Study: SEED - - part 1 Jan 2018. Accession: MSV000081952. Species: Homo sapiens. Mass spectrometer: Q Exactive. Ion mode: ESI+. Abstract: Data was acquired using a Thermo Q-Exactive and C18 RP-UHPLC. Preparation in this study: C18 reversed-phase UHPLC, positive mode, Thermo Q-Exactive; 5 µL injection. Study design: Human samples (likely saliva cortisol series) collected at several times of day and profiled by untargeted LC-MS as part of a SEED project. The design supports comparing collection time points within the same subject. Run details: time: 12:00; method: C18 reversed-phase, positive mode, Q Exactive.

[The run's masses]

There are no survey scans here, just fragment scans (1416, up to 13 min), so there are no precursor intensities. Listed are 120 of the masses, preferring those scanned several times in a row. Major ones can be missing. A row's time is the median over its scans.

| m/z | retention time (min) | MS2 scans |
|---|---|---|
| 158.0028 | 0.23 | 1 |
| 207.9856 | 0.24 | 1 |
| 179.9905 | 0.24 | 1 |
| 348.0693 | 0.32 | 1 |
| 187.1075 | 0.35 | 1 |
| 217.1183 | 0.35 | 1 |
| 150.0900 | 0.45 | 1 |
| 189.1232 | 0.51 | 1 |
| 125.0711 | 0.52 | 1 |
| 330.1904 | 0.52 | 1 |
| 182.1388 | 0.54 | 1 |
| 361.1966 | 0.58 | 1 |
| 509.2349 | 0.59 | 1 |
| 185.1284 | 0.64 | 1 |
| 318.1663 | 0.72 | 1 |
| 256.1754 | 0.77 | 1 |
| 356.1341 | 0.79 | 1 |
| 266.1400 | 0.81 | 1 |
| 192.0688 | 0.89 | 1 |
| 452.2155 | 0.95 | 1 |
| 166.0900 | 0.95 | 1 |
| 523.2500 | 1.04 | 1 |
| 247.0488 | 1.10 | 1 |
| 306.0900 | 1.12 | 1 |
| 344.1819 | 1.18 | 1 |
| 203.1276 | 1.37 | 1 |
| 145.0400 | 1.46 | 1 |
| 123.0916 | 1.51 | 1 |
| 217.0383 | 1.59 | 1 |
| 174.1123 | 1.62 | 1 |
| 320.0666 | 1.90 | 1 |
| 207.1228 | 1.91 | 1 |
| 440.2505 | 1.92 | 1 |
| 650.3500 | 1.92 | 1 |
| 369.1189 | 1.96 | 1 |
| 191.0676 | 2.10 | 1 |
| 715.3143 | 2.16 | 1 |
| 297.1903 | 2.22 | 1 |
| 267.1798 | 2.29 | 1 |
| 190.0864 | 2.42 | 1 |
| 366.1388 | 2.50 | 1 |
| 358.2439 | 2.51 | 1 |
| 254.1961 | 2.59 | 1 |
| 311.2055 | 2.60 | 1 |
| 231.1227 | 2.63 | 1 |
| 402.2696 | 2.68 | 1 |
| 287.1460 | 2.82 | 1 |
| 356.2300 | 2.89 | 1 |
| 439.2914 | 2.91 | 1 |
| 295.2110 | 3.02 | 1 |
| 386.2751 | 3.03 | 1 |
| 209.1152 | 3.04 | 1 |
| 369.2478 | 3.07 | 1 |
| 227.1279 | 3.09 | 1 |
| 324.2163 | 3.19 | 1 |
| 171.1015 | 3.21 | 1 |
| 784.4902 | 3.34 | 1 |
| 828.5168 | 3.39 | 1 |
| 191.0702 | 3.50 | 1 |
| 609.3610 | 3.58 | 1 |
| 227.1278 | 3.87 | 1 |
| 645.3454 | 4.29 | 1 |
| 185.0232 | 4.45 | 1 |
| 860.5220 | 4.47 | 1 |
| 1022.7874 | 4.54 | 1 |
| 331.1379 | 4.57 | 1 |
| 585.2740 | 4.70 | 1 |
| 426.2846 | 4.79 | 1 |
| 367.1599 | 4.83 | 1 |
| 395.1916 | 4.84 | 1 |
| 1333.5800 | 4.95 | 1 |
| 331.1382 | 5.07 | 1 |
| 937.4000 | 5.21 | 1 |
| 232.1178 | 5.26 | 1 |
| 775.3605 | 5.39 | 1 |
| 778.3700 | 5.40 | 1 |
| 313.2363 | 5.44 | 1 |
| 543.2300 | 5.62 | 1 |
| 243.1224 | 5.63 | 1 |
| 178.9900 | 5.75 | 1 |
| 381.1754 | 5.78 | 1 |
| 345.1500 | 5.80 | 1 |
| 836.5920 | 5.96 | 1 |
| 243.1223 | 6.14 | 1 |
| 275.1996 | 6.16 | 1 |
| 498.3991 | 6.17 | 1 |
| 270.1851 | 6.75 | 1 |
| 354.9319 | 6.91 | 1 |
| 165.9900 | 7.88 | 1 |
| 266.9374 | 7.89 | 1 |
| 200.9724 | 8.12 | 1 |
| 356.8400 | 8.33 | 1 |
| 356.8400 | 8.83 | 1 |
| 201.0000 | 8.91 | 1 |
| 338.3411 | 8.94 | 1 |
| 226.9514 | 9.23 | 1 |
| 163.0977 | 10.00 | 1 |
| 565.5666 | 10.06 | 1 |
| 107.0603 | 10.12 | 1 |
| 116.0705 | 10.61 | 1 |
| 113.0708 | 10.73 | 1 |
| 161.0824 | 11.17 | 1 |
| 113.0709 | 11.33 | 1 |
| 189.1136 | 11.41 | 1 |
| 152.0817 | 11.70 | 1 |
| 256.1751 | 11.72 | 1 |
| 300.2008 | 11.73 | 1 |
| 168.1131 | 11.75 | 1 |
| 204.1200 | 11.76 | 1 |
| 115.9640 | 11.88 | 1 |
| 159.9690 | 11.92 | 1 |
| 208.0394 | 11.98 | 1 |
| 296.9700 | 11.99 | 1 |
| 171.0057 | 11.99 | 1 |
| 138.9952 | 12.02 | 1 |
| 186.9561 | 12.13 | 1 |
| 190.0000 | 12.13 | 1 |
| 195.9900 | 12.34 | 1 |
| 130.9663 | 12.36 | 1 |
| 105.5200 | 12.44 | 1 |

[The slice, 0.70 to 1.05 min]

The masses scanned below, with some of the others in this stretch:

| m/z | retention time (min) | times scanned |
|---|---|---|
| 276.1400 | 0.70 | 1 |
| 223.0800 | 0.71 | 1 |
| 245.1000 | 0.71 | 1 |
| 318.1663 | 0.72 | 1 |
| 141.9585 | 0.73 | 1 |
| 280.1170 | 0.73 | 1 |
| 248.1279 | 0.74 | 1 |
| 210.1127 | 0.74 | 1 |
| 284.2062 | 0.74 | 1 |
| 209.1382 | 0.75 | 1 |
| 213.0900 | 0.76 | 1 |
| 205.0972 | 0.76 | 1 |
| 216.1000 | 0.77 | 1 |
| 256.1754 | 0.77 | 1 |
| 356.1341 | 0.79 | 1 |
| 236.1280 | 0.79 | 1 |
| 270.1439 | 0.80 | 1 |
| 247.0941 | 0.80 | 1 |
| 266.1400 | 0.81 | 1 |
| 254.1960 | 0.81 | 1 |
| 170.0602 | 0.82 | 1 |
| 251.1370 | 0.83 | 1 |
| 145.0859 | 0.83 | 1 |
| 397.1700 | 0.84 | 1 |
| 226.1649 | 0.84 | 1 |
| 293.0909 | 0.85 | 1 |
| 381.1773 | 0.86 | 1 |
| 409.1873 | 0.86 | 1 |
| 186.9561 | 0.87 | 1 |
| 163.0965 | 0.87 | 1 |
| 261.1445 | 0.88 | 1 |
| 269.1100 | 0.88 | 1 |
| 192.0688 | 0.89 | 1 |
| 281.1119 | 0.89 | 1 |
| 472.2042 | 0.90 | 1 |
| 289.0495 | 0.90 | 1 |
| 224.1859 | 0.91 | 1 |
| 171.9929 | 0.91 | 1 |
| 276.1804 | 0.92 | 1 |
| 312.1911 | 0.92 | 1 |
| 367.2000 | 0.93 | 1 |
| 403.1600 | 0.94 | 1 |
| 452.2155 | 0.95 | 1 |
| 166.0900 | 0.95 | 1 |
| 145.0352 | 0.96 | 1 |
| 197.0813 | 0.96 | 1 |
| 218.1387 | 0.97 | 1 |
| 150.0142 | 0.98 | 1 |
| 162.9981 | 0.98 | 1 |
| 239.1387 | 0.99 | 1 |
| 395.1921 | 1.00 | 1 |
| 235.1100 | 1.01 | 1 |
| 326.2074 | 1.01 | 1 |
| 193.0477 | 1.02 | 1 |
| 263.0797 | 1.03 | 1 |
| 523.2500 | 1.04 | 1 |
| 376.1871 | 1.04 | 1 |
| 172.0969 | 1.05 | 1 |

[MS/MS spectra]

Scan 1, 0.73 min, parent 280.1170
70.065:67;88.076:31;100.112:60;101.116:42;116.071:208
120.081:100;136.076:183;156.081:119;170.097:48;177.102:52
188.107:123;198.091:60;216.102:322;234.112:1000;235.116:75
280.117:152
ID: Ion C14H18NO5+, likely [M+H]+ of C14H17NO5; structure open. Estimated probability 0.73.
Peak formulas, by exact mass:
  70.065: C4H8N+
  100.112: C6H14N+
  116.071: C5H10NO2+
  120.081: C8H10N+
  136.076: C8H10NO+
  156.081: C11H10N+
  170.097: C12H12N+
  188.107: C12H14NO+
  198.091: C13H12NO+
  216.102: C13H14NO2+
  234.112: C13H16NO3+
  280.117: C14H18NO5+ precursor

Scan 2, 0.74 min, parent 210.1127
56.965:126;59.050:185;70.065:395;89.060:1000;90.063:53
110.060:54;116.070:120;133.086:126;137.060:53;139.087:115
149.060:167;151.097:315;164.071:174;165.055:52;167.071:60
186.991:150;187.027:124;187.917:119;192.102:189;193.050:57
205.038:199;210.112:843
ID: Composition C11H16NO3+; not identified further. Estimated probability 0.96.
Peak formulas, by exact mass:
  59.050: C3H7O+
  70.065: C4H8N+
  110.060: C6H8NO+
  116.070: C5H10NO2+
  137.060: C8H9O2+
  149.060: C9H9O2+
  164.071: C9H10NO2+
  165.055: C9H9O3+
  167.071: C9H11O3+
  192.102: C11H14NO2+
  210.112: C11H16NO3+ precursor

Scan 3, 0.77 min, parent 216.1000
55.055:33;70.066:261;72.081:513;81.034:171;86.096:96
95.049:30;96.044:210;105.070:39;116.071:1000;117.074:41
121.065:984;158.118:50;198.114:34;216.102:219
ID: Ion C13H14NO2+, likely [M+H]+ of C13H13NO2; structure open. Estimated probability 0.81.
Peak formulas, by exact mass:
  70.066: C4H8N+
  81.034: C5H5O+
  96.044: C5H6NO+
  116.071: C5H10NO2+
  121.065: C8H9O+
  216.102: C13H14NO2+ precursor

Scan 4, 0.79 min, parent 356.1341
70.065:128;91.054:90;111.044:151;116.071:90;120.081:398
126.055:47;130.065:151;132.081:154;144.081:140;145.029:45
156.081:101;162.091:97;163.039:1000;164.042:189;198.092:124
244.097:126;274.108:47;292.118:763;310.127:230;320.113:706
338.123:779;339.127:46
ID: Ion C16H22NO8+, likely [M+H]+ of C16H21NO8; structure open. Estimated probability 0.95. Class: Carboxylic acids and derivatives.
Structure candidates for C16H21NO8 [M+H]+, most likely first:
  COC1C(C(=O)NC(Cc2ccccc2)C(=O)O)OC(O)C(O)C1O (in silico) (0.10)
  COC1C(O)OC(C(=O)NC(Cc2ccccc2)C(=O)O)C(O)C1O (in silico) (0.03)
  none of these (0.87)
Peak formulas, by exact mass:
  70.065: C4H8N+
  91.054: C7H7+
  111.044: C6H7O2+
  116.071: C5H10NO2+
  120.081: C8H10N+
  126.055: C6H8NO2+
  130.065: C9H8N+
  132.081: C9H10N+
  144.081: C10H10N+
  145.029: C9H5O2+
  156.081: C11H10N+
  162.091: C10H12NO+
  163.039: C9H7O3+
  198.092: C13H12NO+
  244.097: C14H14NO3+
  274.108: C15H16NO4+
  292.118: C15H18NO5+
  310.127: C15H20NO6+
  320.113: C16H18NO6+
  338.123: C16H20NO7+

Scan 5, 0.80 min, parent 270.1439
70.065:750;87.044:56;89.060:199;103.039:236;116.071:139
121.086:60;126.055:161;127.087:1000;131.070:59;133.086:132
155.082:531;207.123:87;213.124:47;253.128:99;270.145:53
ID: [M+H]+ of C12H19N3O4; probably Gly-Pro-Pro, NCC(=O)N1CCCC1C(=O)N1CCCC1C(=O)O or a near isomer. Estimated probability 0.78. Class: Polypeptides.
Peak formulas, by exact mass:
  70.065: C4H8N+
  87.044: C4H7O2+
  89.060: C4H9O2+
  103.039: C4H7O3+
  116.071: C5H10NO2+
  121.086: C5H13O3+
  126.055: C6H8NO2+
  127.087: C6H11N2O+
  131.070: C6H11O3+
  133.086: C6H13O3+
  155.082: C7H11N2O2+
  213.124: C10H17N2O3+
  270.145: C12H20N3O4+ precursor

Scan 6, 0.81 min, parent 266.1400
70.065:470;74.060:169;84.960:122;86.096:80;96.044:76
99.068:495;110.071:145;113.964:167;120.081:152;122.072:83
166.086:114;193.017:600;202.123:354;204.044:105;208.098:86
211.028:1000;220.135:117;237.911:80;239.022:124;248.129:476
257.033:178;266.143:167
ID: Ion formula probably C14H20NO4+. This spectrum alone may not be enough to confirm it.

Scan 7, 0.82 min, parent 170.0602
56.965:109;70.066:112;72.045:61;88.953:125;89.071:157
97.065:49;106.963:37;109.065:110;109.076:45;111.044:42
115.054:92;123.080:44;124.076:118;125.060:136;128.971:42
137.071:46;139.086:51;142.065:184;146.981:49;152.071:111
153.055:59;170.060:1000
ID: Ion formula probably C11H8NO+. A better scan would help confirm this.

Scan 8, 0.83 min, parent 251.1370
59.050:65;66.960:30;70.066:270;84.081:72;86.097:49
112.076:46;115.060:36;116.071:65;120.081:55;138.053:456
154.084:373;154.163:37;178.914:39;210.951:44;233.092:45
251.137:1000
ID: Ion C11H20N2NaO3+, likely [M+Na]+ of C11H20N2O3; structure open. Estimated probability 0.91. Class: Carboxylic acids and derivatives.
Structure candidates for C11H20N2O3 [M+Na]+, most likely first:
  Leucylproline, CC(C)CC(N)C(=O)N1CCCC1C(=O)O (0.11)
  Pro-ile, CCC(C)C(NC(=O)C1CCCN1)C(=O)O (0.07)
  H-Ile-Pro-OH, CCC(C)C(N)C(=O)N1CCCC1C(=O)O (0.04)
  none of these (0.78)
Peak formulas, by exact mass:
  59.050: C3H7O+
  70.066: C4H8N+
  84.081: C5H10N+
  86.097: C5H12N+
  112.076: C6H10NO+
  116.071: C5H10NO2+
  120.081: C8H10N+
  138.053: C5H9NNaO2+
  154.084: C6H13NNaO2+
  251.137: C11H20N2NaO3+ precursor

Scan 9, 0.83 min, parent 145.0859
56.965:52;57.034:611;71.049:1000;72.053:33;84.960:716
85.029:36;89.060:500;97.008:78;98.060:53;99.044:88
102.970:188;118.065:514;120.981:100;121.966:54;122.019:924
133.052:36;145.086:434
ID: Composition C7H13O3+; not identified further.

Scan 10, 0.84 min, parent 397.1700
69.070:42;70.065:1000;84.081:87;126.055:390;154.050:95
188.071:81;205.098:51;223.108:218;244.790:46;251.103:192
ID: Small ions: 126.055 C6H8NO2+, 84.081 C5H10N+, 70.065 C4H8N+. Possible markers: 70.065 (proline immonium).

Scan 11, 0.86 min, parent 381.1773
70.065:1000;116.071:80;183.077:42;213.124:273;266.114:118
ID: Ion C17H25N4O6+, likely [M+H]+ of C17H24N4O6; structure open. Estimated probability 0.99. Class: Polypeptides.
Structure candidates for C17H24N4O6 [M+H]+, most likely first:
  O=C1CCC(C(=O)NCC(=O)N2CCCC2C(=O)N2CCCC2C(=O)O)N1 (in silico) (0.20)
  none of these (0.80)
Peak formulas, by exact mass:
  70.065: C4H8N+
  116.071: C5H10NO2+
  183.077: C8H11N2O3+
  213.124: C10H17N2O3+
  266.114: C12H16N3O4+

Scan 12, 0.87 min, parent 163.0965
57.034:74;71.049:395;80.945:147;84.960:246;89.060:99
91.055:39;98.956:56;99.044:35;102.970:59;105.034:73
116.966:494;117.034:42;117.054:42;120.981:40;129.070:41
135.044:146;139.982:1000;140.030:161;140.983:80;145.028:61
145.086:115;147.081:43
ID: Composition C7H15O4+; not identified further. Some main peaks are unassigned, so the spectrum may be mixed.

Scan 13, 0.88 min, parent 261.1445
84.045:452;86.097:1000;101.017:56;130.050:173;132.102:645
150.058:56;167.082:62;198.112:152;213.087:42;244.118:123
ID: [M+H]+ of gamma-Glutamylleucine (C11H20N2O5); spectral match. O=C(O)C(CC(C)C)NC(=O)CCC(N)C(=O)O Regioisomers cannot be ruled out by MS2. Class: Carboxylic acids and derivatives.
Peak formulas, by exact mass:
  84.045: C4H6NO+
  86.097: C5H12N+
  130.050: C5H8NO3+
  132.102: C6H14NO2+
  198.112: C10H16NO3+
  244.118: C11H18NO5+

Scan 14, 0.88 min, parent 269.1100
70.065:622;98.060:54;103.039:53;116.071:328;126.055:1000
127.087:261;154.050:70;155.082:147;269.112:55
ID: Small ions: 155.082 C7H11N2O2+, 127.087 C6H11N2O+, 126.055 C6H8NO2+, 116.071 C5H10NO2+, 103.039 C4H7O3+, 98.060 C5H8NO+, 70.065 C4H8N+. Possible markers: 70.065 (proline immonium).

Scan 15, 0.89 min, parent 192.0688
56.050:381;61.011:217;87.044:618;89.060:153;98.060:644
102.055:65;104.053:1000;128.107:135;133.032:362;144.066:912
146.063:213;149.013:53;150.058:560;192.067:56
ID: Level 2: N-acetyl-dl-methionine | C7H13NO3S | [M+H]+ | C(CC(N=C(C)O)C(=O)O)SC Could also be CCCC(=O)NC(CS)C(=O)O. Belongs to Organic acids and derivatives > Carboxylic acids and derivatives.
Peak formulas, by exact mass:
  56.050: C3H6N+
  61.011: C2H5S+
  98.060: C5H8NO+
  102.055: C4H8NO2+
  104.053: C4H10NS+
  133.032: C5H9O2S+
  144.066: C6H10NO3+
  146.063: C6H12NOS+
  150.058: C5H12NO2S+
  192.067: C7H14NO3S+ precursor

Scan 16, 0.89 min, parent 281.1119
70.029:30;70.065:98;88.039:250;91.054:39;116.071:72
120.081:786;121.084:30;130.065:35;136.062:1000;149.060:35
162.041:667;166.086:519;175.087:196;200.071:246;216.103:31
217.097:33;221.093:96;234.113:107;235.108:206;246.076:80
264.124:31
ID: Ion formula probably C13H17N2O5+. A better scan would help confirm this. Estimated probability 0.74.
Peak formulas, by exact mass:
  70.065: C4H8N+
  88.039: C3H6NO2+
  116.071: C5H10NO2+
  120.081: C8H10N+
  166.086: C9H12NO2+
  175.087: C10H11N2O+
  200.071: C12H10NO2+
  221.093: C11H13N2O3+
  235.108: C12H15N2O3+
  246.076: C13H12NO4+

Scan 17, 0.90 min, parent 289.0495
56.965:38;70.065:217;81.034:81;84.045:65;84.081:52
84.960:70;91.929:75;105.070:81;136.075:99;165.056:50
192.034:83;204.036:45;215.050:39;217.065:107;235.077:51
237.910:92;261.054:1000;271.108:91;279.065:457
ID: Losses from the precursor: CO to 261.054. Small ions: 105.070 C8H9+, 84.081 C5H10N+, 84.045 C4H6NO+, 81.034 C5H5O+, 70.065 C4H8N+. Possible markers: 70.065 (proline immonium).

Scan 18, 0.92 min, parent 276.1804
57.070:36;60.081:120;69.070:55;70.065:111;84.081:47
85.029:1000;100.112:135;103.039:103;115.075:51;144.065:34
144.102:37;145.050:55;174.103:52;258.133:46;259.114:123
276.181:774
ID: Level 3: CAR 6:0;O | C13H25NO5 | [M+H]+.
Peak formulas, by exact mass:
  60.081: C3H10N+
  69.070: C5H9+
  70.065: C4H8N+
  84.081: C5H10N+
  85.029: C4H5O2+
  100.112: C6H14N+
  103.039: C4H7O3+
  115.075: C6H11O2+
  145.050: C6H9O4+
  276.181: C13H26NO5+ precursor

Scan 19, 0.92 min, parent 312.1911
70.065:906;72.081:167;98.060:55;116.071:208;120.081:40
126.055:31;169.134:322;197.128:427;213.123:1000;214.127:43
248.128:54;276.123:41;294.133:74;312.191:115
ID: [M+H]+ of Val-pro-pro (C15H25N3O4); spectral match. OC(=O)C1CCCN1C(=O)C1CCCN1C(=O)C(N)C(C)C.
Peak formulas, by exact mass:
  70.065: C4H8N+ pyrrolinium (proline/pyrrolidine immonium)
  72.081: C4H10N+ valine immonium
  116.071: C5H10NO2+
  169.134: C9H17N2O+
  197.128: C10H17N2O2+
  213.123: C10H17N2O3+
  312.191: C15H26N3O4+ precursor

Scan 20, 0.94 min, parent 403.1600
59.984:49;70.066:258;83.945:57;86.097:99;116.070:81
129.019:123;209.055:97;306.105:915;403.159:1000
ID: Ion C17H24N4NaO6+, likely [M+Na]+ of C17H24N4O6; structure open. Estimated probability 0.81.
Structure candidates for C17H24N4O6 [M+Na]+, most likely first:
  O=C1CCC(C(=O)NCC(=O)N2CCCC2C(=O)N2CCCC2C(=O)O)N1 (in silico) (0.16)
  none of these (0.84)
Peak formulas, by exact mass:
  70.066: C4H8N+
  86.097: C5H12N+
  116.070: C5H10NO2+
  129.019: C5H5O4+
  209.055: C9H9N2O4+
  306.105: C12H17N3NaO5+
  403.159: C17H24N4NaO6+ precursor

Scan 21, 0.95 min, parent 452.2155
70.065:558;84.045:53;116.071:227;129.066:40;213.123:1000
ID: Composition C20H30N5O7+; not identified further. Estimated probability 1.00. Class: Polypeptides.
Peak formulas, by exact mass:
  70.065: C4H8N+
  84.045: C4H6NO+
  116.071: C5H10NO2+
  213.123: C10H17N2O3+

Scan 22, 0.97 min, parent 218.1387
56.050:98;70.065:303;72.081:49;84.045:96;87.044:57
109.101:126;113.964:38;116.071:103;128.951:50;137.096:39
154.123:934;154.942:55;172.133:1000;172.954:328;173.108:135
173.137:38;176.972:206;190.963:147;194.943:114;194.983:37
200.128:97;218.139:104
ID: Composition C10H20NO4+; not identified further. Estimated probability 1.00. Class: Carboxylic acids and derivatives.
Peak formulas, by exact mass:
  56.050: C3H6N+
  70.065: C4H8N+
  72.081: C4H10N+
  84.045: C4H6NO+
  87.044: C4H7O2+
  109.101: C8H13+
  116.071: C5H10NO2+
  154.123: C9H16NO+
  172.133: C9H18NO2+
  200.128: C10H18NO3+
  218.139: C10H20NO4+ precursor

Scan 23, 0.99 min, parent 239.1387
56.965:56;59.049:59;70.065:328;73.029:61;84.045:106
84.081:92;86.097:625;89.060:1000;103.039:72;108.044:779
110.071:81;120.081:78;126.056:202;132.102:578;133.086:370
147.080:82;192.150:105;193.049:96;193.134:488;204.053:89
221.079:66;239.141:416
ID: Composition C12H19N2O3+; not identified further. Estimated probability 0.90.
Peak formulas, by exact mass:
  59.049: C3H7O+
  70.065: C4H8N+
  73.029: C3H5O2+
  84.045: C4H6NO+
  84.081: C5H10N+
  86.097: C5H12N+
  103.039: C4H7O3+
  108.044: C6H6NO+
  120.081: C8H10N+
  126.056: C6H8NO2+
  132.102: C6H14NO2+
  147.080: C10H11O+
  193.134: C11H17N2O+
  239.141: C12H19N2O3+ precursor

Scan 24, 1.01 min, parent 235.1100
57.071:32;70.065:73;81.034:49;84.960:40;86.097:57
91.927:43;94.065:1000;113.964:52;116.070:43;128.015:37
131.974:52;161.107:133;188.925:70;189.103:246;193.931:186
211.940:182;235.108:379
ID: Small ions: 86.097 C5H12N+, 70.065 C4H8N+. Tentative formulas, best first: C9H19N2O3S+, score 0.17.

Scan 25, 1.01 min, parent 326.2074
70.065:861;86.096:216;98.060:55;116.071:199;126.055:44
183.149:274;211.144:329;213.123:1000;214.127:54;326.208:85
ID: Ion C16H28N3O4+, likely [M+H]+ of C16H27N3O4; structure open. Estimated probability 0.99. Class: Polypeptides.
Structure candidates for C16H27N3O4 [M+H]+, most likely first:
  Ile-Pro-Pro, CCC(C)C(N)C(=O)N1CCCC1C(=O)N1CCCC1C(=O)O (0.56)
  Leu-Pro-Pro, CC(C)CC(N)C(=O)N1CCCC1C(=O)N1CCCC1C(=O)O (0.13)
  none of these (0.31)
Peak formulas, by exact mass:
  70.065: C4H8N+
  86.096: C5H12N+
  98.060: C5H8NO+
  116.071: C5H10NO2+
  126.055: C6H8NO2+
  183.149: C10H19N2O+
  211.144: C11H19N2O2+
  213.123: C10H17N2O3+
  326.208: C16H28N3O4+ precursor

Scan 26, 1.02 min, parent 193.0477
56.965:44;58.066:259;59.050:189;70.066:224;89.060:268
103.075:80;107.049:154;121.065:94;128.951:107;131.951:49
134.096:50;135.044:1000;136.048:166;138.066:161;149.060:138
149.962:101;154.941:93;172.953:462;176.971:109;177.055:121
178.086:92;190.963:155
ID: Small ions: 138.066 C6H8N3O+, 121.065 C8H9O+, 107.049 C7H7O+, 89.060 C4H9O2+, 59.050 C3H7O+, 58.066 C3H8N+. Possible markers: 89.060 (polyethylene glycol unit).

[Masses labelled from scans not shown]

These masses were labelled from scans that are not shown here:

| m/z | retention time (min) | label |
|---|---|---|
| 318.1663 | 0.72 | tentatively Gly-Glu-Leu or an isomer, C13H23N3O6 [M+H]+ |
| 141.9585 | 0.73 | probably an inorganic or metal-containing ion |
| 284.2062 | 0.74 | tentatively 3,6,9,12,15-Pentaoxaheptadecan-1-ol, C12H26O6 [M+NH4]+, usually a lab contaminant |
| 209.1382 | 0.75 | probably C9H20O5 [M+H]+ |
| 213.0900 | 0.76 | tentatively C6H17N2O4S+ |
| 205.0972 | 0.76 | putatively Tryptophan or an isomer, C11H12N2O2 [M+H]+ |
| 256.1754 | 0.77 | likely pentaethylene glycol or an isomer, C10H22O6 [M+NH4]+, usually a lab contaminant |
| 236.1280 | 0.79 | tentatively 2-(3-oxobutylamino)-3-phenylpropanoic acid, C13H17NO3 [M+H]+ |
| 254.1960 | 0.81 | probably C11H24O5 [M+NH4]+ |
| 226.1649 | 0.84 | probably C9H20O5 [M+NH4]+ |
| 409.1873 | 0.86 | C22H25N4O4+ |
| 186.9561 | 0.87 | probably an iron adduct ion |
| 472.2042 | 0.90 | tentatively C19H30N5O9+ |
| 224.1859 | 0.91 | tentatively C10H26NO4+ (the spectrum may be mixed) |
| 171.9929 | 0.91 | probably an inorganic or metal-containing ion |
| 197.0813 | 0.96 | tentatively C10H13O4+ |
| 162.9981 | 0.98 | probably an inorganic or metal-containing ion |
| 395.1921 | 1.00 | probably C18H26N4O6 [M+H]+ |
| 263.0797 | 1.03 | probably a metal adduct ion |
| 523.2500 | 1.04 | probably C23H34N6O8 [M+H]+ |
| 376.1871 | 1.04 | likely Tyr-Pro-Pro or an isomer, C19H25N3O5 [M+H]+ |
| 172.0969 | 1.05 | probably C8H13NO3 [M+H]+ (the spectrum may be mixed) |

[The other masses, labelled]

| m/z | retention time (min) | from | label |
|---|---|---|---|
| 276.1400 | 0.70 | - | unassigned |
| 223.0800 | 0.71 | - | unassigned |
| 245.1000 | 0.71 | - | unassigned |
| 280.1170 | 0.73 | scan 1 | probably C14H17NO5 [M+H]+ |
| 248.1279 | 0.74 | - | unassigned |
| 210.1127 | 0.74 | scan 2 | C11H16NO3+ |
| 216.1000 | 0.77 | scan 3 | probably C13H13NO2 [M+H]+ |
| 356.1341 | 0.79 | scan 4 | probably C16H21NO8 [M+H]+ |
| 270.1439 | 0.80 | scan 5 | likely Gly-Pro-Pro or an isomer, C12H19N3O4 [M+H]+ |
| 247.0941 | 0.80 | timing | probably [M+K]+ of the molecule that gives 209.1382 (C9H20O5) |
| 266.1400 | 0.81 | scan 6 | tentatively C14H20NO4+ |
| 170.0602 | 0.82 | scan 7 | tentatively C11H8NO+ |
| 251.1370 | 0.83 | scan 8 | probably C11H20N2O3 [M+Na]+ |
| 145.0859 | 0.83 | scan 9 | probably C7H13O3+ |
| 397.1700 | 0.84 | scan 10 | unassigned |
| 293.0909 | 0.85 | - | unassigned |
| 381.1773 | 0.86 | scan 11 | probably C17H24N4O6 [M+H]+ |
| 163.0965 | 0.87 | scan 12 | probably C7H15O4+ (the spectrum may be mixed) |
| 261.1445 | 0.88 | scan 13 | putatively gamma-Glutamylleucine or an isomer, C11H20N2O5 [M+H]+ |
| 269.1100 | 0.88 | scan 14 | unassigned |
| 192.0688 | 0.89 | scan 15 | putatively N-acetyl-dl-methionine or an isomer, C7H13NO3S [M+H]+ |
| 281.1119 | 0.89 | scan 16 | tentatively C13H17N2O5+ |
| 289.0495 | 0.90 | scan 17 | unassigned |
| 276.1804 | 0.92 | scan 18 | CAR 6:0;O, C13H25NO5 [M+H]+ |
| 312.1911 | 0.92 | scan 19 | putatively Val-pro-pro, C15H25N3O4 [M+H]+ |
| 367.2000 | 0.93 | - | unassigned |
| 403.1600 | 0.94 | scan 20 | probably C17H24N4O6 [M+Na]+ |
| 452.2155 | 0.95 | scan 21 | C20H30N5O7+ |
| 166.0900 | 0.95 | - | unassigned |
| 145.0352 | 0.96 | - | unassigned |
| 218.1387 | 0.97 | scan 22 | C10H20NO4+ |
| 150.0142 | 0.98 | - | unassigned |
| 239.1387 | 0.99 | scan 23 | C12H19N2O3+ |
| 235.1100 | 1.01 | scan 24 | unassigned |
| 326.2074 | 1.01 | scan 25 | probably C16H27N3O4 [M+H]+ |
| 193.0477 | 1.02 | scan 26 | unassigned |

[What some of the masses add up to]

- At 0.75 min, 2 masses probably come from one molecule, C9H20O5: 209.1382 [M+H]+ and 247.0941 [M+K]+.